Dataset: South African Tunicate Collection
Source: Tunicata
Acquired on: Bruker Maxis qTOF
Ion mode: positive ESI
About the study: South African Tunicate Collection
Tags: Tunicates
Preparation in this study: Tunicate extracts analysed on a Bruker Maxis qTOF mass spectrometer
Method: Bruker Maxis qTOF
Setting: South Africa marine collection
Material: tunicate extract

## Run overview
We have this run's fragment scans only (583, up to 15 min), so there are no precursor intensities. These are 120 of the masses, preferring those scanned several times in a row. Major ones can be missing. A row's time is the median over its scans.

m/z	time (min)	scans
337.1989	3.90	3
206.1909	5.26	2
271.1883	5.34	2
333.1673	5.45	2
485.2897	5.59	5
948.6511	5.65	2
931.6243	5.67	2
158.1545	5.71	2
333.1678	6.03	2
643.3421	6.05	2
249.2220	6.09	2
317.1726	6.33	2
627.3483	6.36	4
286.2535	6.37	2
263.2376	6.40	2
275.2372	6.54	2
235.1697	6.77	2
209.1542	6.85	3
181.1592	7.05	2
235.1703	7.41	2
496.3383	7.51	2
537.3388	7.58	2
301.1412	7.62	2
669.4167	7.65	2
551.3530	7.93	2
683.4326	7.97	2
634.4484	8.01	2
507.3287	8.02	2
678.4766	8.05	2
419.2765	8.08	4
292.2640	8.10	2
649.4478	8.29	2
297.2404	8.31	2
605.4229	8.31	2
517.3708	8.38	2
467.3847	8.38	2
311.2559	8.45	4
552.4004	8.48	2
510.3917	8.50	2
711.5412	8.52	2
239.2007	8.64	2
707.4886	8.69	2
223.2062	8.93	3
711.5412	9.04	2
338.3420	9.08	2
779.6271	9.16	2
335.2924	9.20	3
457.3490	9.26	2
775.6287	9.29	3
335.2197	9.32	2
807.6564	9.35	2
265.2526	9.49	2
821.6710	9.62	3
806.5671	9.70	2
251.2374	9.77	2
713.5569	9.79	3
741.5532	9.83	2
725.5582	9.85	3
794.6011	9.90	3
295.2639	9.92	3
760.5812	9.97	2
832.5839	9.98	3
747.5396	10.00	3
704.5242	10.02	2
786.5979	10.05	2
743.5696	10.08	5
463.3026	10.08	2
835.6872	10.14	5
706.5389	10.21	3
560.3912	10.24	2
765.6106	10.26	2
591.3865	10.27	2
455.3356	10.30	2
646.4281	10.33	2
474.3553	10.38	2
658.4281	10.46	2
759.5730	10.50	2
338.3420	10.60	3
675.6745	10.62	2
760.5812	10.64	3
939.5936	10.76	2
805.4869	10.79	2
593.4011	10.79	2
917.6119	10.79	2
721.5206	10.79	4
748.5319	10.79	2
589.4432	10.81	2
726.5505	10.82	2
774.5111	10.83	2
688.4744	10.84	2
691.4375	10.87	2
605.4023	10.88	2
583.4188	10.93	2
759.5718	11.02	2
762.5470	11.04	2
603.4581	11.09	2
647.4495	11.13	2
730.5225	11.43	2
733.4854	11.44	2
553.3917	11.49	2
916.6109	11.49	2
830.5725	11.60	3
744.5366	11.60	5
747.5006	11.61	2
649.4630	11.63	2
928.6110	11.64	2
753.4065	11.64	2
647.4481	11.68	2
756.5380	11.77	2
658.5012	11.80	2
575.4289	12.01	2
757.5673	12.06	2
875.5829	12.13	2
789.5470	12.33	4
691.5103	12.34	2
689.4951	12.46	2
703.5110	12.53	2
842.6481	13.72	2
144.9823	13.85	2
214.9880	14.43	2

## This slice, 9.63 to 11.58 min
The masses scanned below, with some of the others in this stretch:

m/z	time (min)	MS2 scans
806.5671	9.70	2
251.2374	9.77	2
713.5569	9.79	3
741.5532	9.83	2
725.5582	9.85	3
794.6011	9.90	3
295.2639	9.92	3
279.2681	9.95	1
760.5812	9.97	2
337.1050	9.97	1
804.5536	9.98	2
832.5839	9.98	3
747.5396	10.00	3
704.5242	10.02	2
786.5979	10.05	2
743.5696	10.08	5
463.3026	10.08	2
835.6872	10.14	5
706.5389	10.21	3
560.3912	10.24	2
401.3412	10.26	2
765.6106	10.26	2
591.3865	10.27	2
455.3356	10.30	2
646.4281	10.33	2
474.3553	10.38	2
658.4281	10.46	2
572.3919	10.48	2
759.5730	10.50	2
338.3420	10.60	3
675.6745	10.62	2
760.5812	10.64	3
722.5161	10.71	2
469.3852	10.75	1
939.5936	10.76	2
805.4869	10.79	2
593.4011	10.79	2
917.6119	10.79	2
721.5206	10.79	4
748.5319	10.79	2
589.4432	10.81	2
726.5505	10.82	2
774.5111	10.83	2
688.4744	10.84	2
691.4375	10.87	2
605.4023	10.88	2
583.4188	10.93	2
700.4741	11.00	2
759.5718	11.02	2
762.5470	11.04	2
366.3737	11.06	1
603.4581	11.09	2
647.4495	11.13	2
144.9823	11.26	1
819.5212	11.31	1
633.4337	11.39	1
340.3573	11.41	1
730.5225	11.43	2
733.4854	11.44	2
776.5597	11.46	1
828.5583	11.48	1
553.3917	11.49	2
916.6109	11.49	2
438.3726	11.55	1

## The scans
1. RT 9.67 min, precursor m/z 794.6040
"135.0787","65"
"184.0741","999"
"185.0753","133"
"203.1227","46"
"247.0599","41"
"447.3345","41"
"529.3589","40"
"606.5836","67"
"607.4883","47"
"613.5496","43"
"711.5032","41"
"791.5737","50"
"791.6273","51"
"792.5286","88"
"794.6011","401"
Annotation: Lipid: PC O-38:5 (C46H84NO7P, [M+H]+). Sum composition; the individual chains are not resolved.
Peak formulas, by exact mass:
184.0741 C5H15NO4P+
606.5836 C39H76NO3+
607.4883 C37H68O4P+
794.6011 C46H85NO7P+ (precursor)

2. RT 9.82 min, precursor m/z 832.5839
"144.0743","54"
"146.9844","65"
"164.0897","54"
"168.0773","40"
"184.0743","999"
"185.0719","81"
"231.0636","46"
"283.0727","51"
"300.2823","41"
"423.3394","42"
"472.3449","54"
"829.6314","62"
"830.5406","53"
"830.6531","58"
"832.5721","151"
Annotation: Ion C48H83NO8P+, likely [M+H]+ of C48H82NO8P; structure open. Confidence 0.93. Class: Glycerophospholipids.
Peak formulas, by exact mass:
146.9844 C4H4O4P+
184.0743 C5H15NO4P+
231.0636 C6H16O7P+
283.0727 C13H16O5P+
472.3449 C29H46NO4+

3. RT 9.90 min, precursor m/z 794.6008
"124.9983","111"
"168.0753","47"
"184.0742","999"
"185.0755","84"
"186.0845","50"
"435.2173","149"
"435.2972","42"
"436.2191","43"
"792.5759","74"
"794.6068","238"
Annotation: Lipid: PC O-38:5 (C46H84NO7P, [M+H]+). Only the total of carbons and double bonds is known.
Peak formulas, by exact mass:
184.0742 C5H15NO4P+
794.6068 C46H85NO7P+ (precursor)

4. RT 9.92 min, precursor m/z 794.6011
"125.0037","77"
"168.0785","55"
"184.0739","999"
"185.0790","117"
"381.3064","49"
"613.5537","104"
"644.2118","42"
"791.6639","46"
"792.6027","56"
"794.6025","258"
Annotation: [M+H]+ of PC O-38:5, C46H84NO7P (rule-based lipid annotation). Sum composition; the individual chains are not resolved.
Peak formulas, by exact mass:
168.0785 C5H15NO3P+
184.0739 C5H15NO4P+
613.5537 C41H73O3+
794.6025 C46H85NO7P+ (precursor)

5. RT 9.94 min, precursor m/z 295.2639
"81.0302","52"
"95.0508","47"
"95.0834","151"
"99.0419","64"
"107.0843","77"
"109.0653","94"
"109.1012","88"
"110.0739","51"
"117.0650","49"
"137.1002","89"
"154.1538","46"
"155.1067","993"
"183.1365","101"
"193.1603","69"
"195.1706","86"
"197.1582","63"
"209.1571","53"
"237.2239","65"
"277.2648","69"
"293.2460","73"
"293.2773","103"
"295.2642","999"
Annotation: The ion is C19H35O2+. A better scan would help confirm this. Confidence 0.97.
Peak formulas, by exact mass:
109.0653 C7H9O+
109.1012 C8H13+
155.1067 C9H15O2+
193.1603 C13H21O+
295.2642 C19H35O2+ (precursor)

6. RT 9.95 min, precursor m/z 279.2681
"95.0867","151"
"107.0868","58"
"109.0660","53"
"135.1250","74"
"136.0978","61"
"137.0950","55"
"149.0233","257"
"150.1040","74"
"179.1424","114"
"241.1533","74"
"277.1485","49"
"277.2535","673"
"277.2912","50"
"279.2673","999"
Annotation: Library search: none. Formula: undetermined. Low-mass fragments fit 109.0660 C7H9O+, 107.0868 C8H11+, 95.0867 C7H11+.

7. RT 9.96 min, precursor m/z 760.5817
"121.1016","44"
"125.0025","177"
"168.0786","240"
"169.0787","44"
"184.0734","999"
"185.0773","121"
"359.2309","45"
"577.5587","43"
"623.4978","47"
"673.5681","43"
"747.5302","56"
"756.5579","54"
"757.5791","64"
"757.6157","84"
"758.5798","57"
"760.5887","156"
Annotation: Lipid: PC 34:1 (C42H82NO8P, [M+H]+). Only the total of carbons and double bonds is known.
Peak formulas, by exact mass:
121.1016 C9H13+
168.0786 C5H15NO3P+
184.0734 C5H15NO4P+
577.5587 C38H73O3+
623.4978 C34H72O7P+
760.5887 C42H83NO8P+ (precursor)

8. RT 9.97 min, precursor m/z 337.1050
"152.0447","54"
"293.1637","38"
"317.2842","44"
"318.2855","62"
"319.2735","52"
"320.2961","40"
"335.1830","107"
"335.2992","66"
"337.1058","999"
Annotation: Best ion formula, uncertain: C20H17O5+. Possibly formed in the source.

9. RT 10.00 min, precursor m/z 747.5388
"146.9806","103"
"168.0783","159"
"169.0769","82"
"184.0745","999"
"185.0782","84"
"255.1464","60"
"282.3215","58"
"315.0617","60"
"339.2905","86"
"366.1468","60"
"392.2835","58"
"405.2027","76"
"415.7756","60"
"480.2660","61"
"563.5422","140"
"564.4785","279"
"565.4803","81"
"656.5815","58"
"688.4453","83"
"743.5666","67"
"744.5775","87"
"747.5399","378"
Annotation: Tentatively the lipid SM 38:7;O2 (C43H75N2O6P, [M+H]+). A better scan would help confirm this. Confidence 0.69.
Peak formulas, by exact mass:
168.0783 C5H15NO3P+
255.1464 C9H24N2O4P+
747.5399 C43H76N2O6P+ (precursor)

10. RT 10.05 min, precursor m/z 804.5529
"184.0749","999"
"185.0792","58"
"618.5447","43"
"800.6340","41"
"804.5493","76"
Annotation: Fragments are those of a phosphatidylcholine. Mass fits PC 38:7, C46H78NO8P, as [M+H]+. Only the total of carbons and double bonds is known.
Peak formulas, by exact mass:
618.5447 C39H72NO4+
804.5493 C46H79NO8P+ (precursor)

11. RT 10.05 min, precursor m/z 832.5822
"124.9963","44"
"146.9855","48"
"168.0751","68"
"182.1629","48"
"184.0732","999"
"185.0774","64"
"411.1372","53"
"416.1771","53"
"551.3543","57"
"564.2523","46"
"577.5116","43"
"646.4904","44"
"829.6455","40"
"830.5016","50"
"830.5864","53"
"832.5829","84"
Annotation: Ion C48H83NO8P+, likely [M+H]+ of C48H82NO8P; structure open. Confidence 0.94.
Peak formulas, by exact mass:
146.9855 C4H4O4P+
184.0732 C5H15NO4P+
832.5829 C48H83NO8P+ (precursor)

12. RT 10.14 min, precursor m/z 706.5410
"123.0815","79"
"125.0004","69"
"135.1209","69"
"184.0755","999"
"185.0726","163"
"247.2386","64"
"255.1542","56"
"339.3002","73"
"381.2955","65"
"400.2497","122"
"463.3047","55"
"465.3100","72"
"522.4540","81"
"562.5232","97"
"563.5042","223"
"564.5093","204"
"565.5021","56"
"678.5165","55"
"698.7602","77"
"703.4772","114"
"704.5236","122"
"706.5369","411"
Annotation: [M+H]+ of PC 30:0, C38H76NO8P (rule-based lipid annotation). Sum composition; the individual chains are not resolved.
Peak formulas, by exact mass:
123.0815 C8H11O+
125.0004 C2H6O4P+
184.0755 C12H10NO+
400.2497 C17H39NO7P+
522.4540 C32H60NO4+
562.5232 C36H68NO3+
563.5042 C36H67O4+
564.5093 C32H71NO4P+
706.5369 C38H77NO8P+ (precursor)

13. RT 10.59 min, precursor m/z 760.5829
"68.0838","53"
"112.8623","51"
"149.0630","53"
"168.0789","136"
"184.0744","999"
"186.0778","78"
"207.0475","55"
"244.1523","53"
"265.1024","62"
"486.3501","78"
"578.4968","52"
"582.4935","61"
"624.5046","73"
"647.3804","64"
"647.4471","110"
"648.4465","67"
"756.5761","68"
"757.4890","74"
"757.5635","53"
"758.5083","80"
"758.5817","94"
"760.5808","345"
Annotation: PC 34:1, C42H82NO8P, [M+H]+; phosphatidylcholine by its class-specific fragments. Sum composition; the individual chains are not resolved.
Peak formulas, by exact mass:
168.0789 C5H15NO3P+
184.0744 C5H15NO4P+
760.5808 C42H83NO8P+ (precursor)

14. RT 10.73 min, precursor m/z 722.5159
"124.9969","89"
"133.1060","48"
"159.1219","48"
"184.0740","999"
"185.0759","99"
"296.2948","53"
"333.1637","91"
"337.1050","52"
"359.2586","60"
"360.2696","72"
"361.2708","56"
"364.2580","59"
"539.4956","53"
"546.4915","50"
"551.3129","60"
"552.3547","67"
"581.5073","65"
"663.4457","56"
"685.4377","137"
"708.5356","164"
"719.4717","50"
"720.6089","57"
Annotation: Tentatively the lipid PE O-36:6 (C41H72NO7P, [M+H]+). A better scan would help confirm this. Confidence 0.65.
Peak formulas, by exact mass:
184.0740 C5H15NO4P+
296.2948 C19H38NO+
359.2586 C23H35O3+
546.4915 C35H64NO3+
551.3129 C30H48O7P+
581.5073 C36H70O3P+

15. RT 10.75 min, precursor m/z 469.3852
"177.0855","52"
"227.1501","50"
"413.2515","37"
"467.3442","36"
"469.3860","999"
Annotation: Best ion formula, uncertain: C26H54NaO5+. Another ion of the same compound would help confirm this.

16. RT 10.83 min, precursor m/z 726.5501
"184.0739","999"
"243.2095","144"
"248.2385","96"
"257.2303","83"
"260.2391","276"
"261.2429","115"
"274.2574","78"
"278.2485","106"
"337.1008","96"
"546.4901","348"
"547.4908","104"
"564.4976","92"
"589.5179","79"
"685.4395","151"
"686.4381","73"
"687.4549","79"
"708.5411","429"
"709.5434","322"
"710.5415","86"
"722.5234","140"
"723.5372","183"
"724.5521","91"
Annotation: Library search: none. Candidate ion formulas, none certain: C39H77NNaO9+ 0.54; C48H72NO4+ 0.14. If right, neutral C39H77NO9, [M+Na]+. Under C39H77NNaO9+: peaks explained: 708.5411 C39H75NNaO8+, 546.4901 C33H65NNaO3+, 278.2485 C18H32NO+, 260.2391 C18H30N+, 248.2385 C17H30N+. Precursor loses H2O to 708.5411, C6H12O6 to 546.4901.

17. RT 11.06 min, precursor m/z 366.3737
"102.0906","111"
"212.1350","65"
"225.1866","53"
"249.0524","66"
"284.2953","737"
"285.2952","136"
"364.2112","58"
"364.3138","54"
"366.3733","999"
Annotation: The ion is C24H48NO+. A better scan would help confirm this. Confidence 0.95.
Peak formulas, by exact mass:
102.0906 C5H12NO+
284.2953 C18H38NO+ (loss of C6H10)
366.3733 C24H48NO+ (precursor)
Chance of each structure for C24H47NO [M+H]+:
0.34 N-cyclohexyloctadecanamide, CCCCCCCCCCCCCCCCCC(=O)NC1CCCCC1
0.04 N-(3-ethylcyclobutyl)octadecanamide, CCCCCCCCCCCCCCCCCC(=O)NC1CC(CC)C1
0.03 N-cyclohexyl-7-ethyl-2-pentylundecanamide, CCCCCC(CCCCC(CC)CCCC)C(=O)NC1CCCCC1
0.59 not listed

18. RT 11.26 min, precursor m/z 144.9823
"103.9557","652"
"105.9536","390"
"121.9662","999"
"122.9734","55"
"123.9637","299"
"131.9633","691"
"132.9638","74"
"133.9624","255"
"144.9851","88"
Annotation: Reads as inorganic or metal-containing ion. Confidence 0.80.

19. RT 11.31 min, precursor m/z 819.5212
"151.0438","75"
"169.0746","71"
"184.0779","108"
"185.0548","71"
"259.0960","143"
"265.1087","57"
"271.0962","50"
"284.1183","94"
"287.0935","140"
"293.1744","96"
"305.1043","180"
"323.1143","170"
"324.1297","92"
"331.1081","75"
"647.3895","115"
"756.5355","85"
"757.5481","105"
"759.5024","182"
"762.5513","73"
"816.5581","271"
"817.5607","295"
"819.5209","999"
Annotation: Ion C44H76NaO12+, likely [M+Na]+ of C44H76O12; structure open. A better scan would help confirm this. Confidence 0.72.
Peak formulas, by exact mass:
265.1087 C14H17O5+
287.0935 C16H15O5+
305.1043 C16H17O6+
323.1143 C16H19O7+
759.5024 C42H72NaO10+ (loss of C2H4O2)
819.5209 C44H76NaO12+ (precursor)

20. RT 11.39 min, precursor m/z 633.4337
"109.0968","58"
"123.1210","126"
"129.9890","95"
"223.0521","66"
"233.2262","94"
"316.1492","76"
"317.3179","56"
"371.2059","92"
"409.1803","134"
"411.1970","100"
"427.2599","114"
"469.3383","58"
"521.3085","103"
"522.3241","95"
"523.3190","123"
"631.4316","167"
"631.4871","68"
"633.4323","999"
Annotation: Best ion formula, uncertain: C35H62NaO8+. A better scan would help confirm this.

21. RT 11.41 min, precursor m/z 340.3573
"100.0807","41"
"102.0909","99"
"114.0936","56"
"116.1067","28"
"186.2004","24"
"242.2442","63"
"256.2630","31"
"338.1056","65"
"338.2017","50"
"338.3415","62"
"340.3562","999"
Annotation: Best ion formula, uncertain: C22H46NO+.

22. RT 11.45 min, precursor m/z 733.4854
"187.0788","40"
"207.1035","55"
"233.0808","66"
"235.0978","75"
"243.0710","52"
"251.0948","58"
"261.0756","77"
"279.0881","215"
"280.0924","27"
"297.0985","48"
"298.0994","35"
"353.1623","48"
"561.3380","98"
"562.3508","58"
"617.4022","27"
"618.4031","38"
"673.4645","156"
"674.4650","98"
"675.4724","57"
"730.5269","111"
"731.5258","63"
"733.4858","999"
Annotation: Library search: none. Formula: undetermined. Precursor loses C2H4O2 to 673.4645.

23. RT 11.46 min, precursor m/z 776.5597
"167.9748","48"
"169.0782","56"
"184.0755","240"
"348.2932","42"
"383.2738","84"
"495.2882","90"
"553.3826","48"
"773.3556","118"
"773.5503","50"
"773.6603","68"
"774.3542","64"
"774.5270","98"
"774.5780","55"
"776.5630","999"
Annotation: Best ion formula, uncertain: C45H79NO7P+.

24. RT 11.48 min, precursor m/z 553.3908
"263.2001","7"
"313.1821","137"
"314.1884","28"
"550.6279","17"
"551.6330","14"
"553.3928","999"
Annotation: Tentatively CCCCCCCCCCCCOC(=O)CCSCCC(=O)OCCCCCCC(O)CCCCC or a related isomer (C30H58O5S, [M+Na]+). Confidence 0.68. Class: Carboxylic acids and derivatives. Another ion of the same compound would help confirm this.

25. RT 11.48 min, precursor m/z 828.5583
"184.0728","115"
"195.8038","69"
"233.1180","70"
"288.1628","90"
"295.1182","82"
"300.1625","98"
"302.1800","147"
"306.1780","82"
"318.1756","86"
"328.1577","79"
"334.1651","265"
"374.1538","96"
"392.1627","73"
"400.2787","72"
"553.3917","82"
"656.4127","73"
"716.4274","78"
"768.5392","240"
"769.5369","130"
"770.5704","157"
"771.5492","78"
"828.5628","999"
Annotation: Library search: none. Formula: undetermined. Precursor loses C2H4O2 to 768.5392.

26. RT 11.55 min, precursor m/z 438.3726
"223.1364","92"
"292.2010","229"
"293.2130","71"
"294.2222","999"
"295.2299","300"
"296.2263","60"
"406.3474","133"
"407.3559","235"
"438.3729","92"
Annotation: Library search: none. Candidate ion formulas, none certain: C30H48NO+ 0.67. If right, neutral C30H47NO, [M+H]+. Under C30H48NO+: assigned ions: 406.3474 C29H44N+, 294.2222 C21H28N+. Precursor loses CH4O to 406.3474.

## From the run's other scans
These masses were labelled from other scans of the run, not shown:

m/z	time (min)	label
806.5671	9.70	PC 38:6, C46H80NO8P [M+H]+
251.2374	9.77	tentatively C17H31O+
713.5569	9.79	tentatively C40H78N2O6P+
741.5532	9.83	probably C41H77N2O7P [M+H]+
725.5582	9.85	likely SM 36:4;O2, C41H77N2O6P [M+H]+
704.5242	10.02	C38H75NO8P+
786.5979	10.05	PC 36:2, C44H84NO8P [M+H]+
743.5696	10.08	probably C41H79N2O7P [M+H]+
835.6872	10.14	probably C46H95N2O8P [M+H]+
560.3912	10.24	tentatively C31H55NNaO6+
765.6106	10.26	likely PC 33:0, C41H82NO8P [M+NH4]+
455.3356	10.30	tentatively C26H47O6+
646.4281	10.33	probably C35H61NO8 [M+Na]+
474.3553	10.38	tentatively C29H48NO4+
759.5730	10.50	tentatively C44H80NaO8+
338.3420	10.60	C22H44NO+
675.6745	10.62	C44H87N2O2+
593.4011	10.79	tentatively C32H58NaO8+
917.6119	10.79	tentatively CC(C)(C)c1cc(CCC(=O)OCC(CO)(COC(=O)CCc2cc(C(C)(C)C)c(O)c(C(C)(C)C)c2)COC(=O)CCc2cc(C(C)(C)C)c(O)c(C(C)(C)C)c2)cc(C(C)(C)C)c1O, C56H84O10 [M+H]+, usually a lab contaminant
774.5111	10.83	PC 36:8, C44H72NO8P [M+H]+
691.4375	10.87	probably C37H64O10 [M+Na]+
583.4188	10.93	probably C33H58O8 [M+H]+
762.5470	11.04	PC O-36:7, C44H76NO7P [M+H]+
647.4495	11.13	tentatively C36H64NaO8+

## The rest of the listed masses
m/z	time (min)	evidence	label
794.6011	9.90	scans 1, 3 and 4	PC O-38:5, C46H84NO7P [M+H]+
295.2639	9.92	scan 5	probably C19H35O2+
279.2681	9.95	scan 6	no label
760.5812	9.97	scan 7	PC 34:1, C42H82NO8P [M+H]+
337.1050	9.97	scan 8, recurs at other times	tentatively C20H17O5+ (perhaps background, or a peak's tail)
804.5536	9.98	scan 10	PC 38:7, C46H78NO8P [M+H]+
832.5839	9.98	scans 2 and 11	probably C48H82NO8P [M+H]+
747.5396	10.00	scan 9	tentatively SM 38:7;O2, C43H75N2O6P [M+H]+
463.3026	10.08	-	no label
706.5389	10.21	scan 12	PC 30:0, C38H76NO8P [M+H]+
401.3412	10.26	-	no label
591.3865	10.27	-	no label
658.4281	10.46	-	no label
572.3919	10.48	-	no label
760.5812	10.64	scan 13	PC 34:1, C42H82NO8P [M+H]+
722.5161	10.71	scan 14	tentatively PE O-36:6, C41H72NO7P [M+H]+
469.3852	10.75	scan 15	tentatively C26H54NaO5+
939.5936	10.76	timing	probably [M+Na]+ of the molecule that gives 917.6119 (C56H84O10), usually a lab contaminant
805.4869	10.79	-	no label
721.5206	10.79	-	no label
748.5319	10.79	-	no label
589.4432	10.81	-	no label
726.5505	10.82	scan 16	no label
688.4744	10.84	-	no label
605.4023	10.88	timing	probably [M+Na]+ of the molecule that gives 583.4188 (C33H58O8)
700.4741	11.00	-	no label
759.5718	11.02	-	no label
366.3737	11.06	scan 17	probably C24H48NO+
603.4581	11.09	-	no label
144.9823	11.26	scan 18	probably an inorganic or metal-containing ion
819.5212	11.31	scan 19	probably C44H76O12 [M+Na]+
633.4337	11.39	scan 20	tentatively C35H62NaO8+
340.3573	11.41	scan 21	tentatively C22H46NO+
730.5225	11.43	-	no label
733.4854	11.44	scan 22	no label
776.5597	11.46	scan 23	tentatively C45H79NO7P+
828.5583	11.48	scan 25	no label
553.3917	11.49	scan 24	tentatively CCCCCCCCCCCCOC(=O)CCSCCC(=O)OCCCCCCC(O)CCCCC or an isomer, C30H58O5S [M+Na]+, usually a lab contaminant
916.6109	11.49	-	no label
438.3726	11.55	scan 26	no label

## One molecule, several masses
- At 10.79 min, 2 masses probably come from one molecule, tentatively CC(C)(C)c1cc(CCC(=O)OCC(CO)(COC(=O)CCc2cc(C(C)(C)C)c(O)c(C(C)(C)C)c2)COC(=O)CCc2cc(C(C)(C)C)c(O)c(C(C)(C)C)c2)cc(C(C)(C)C)c1O (C56H84O10), usually a lab contaminant: 917.6119 [M+H]+ and 939.5936 [M+Na]+.
- At 10.93 min, 2 masses probably come from one molecule, C33H58O8: 583.4188 [M+H]+ and 605.4023 [M+Na]+.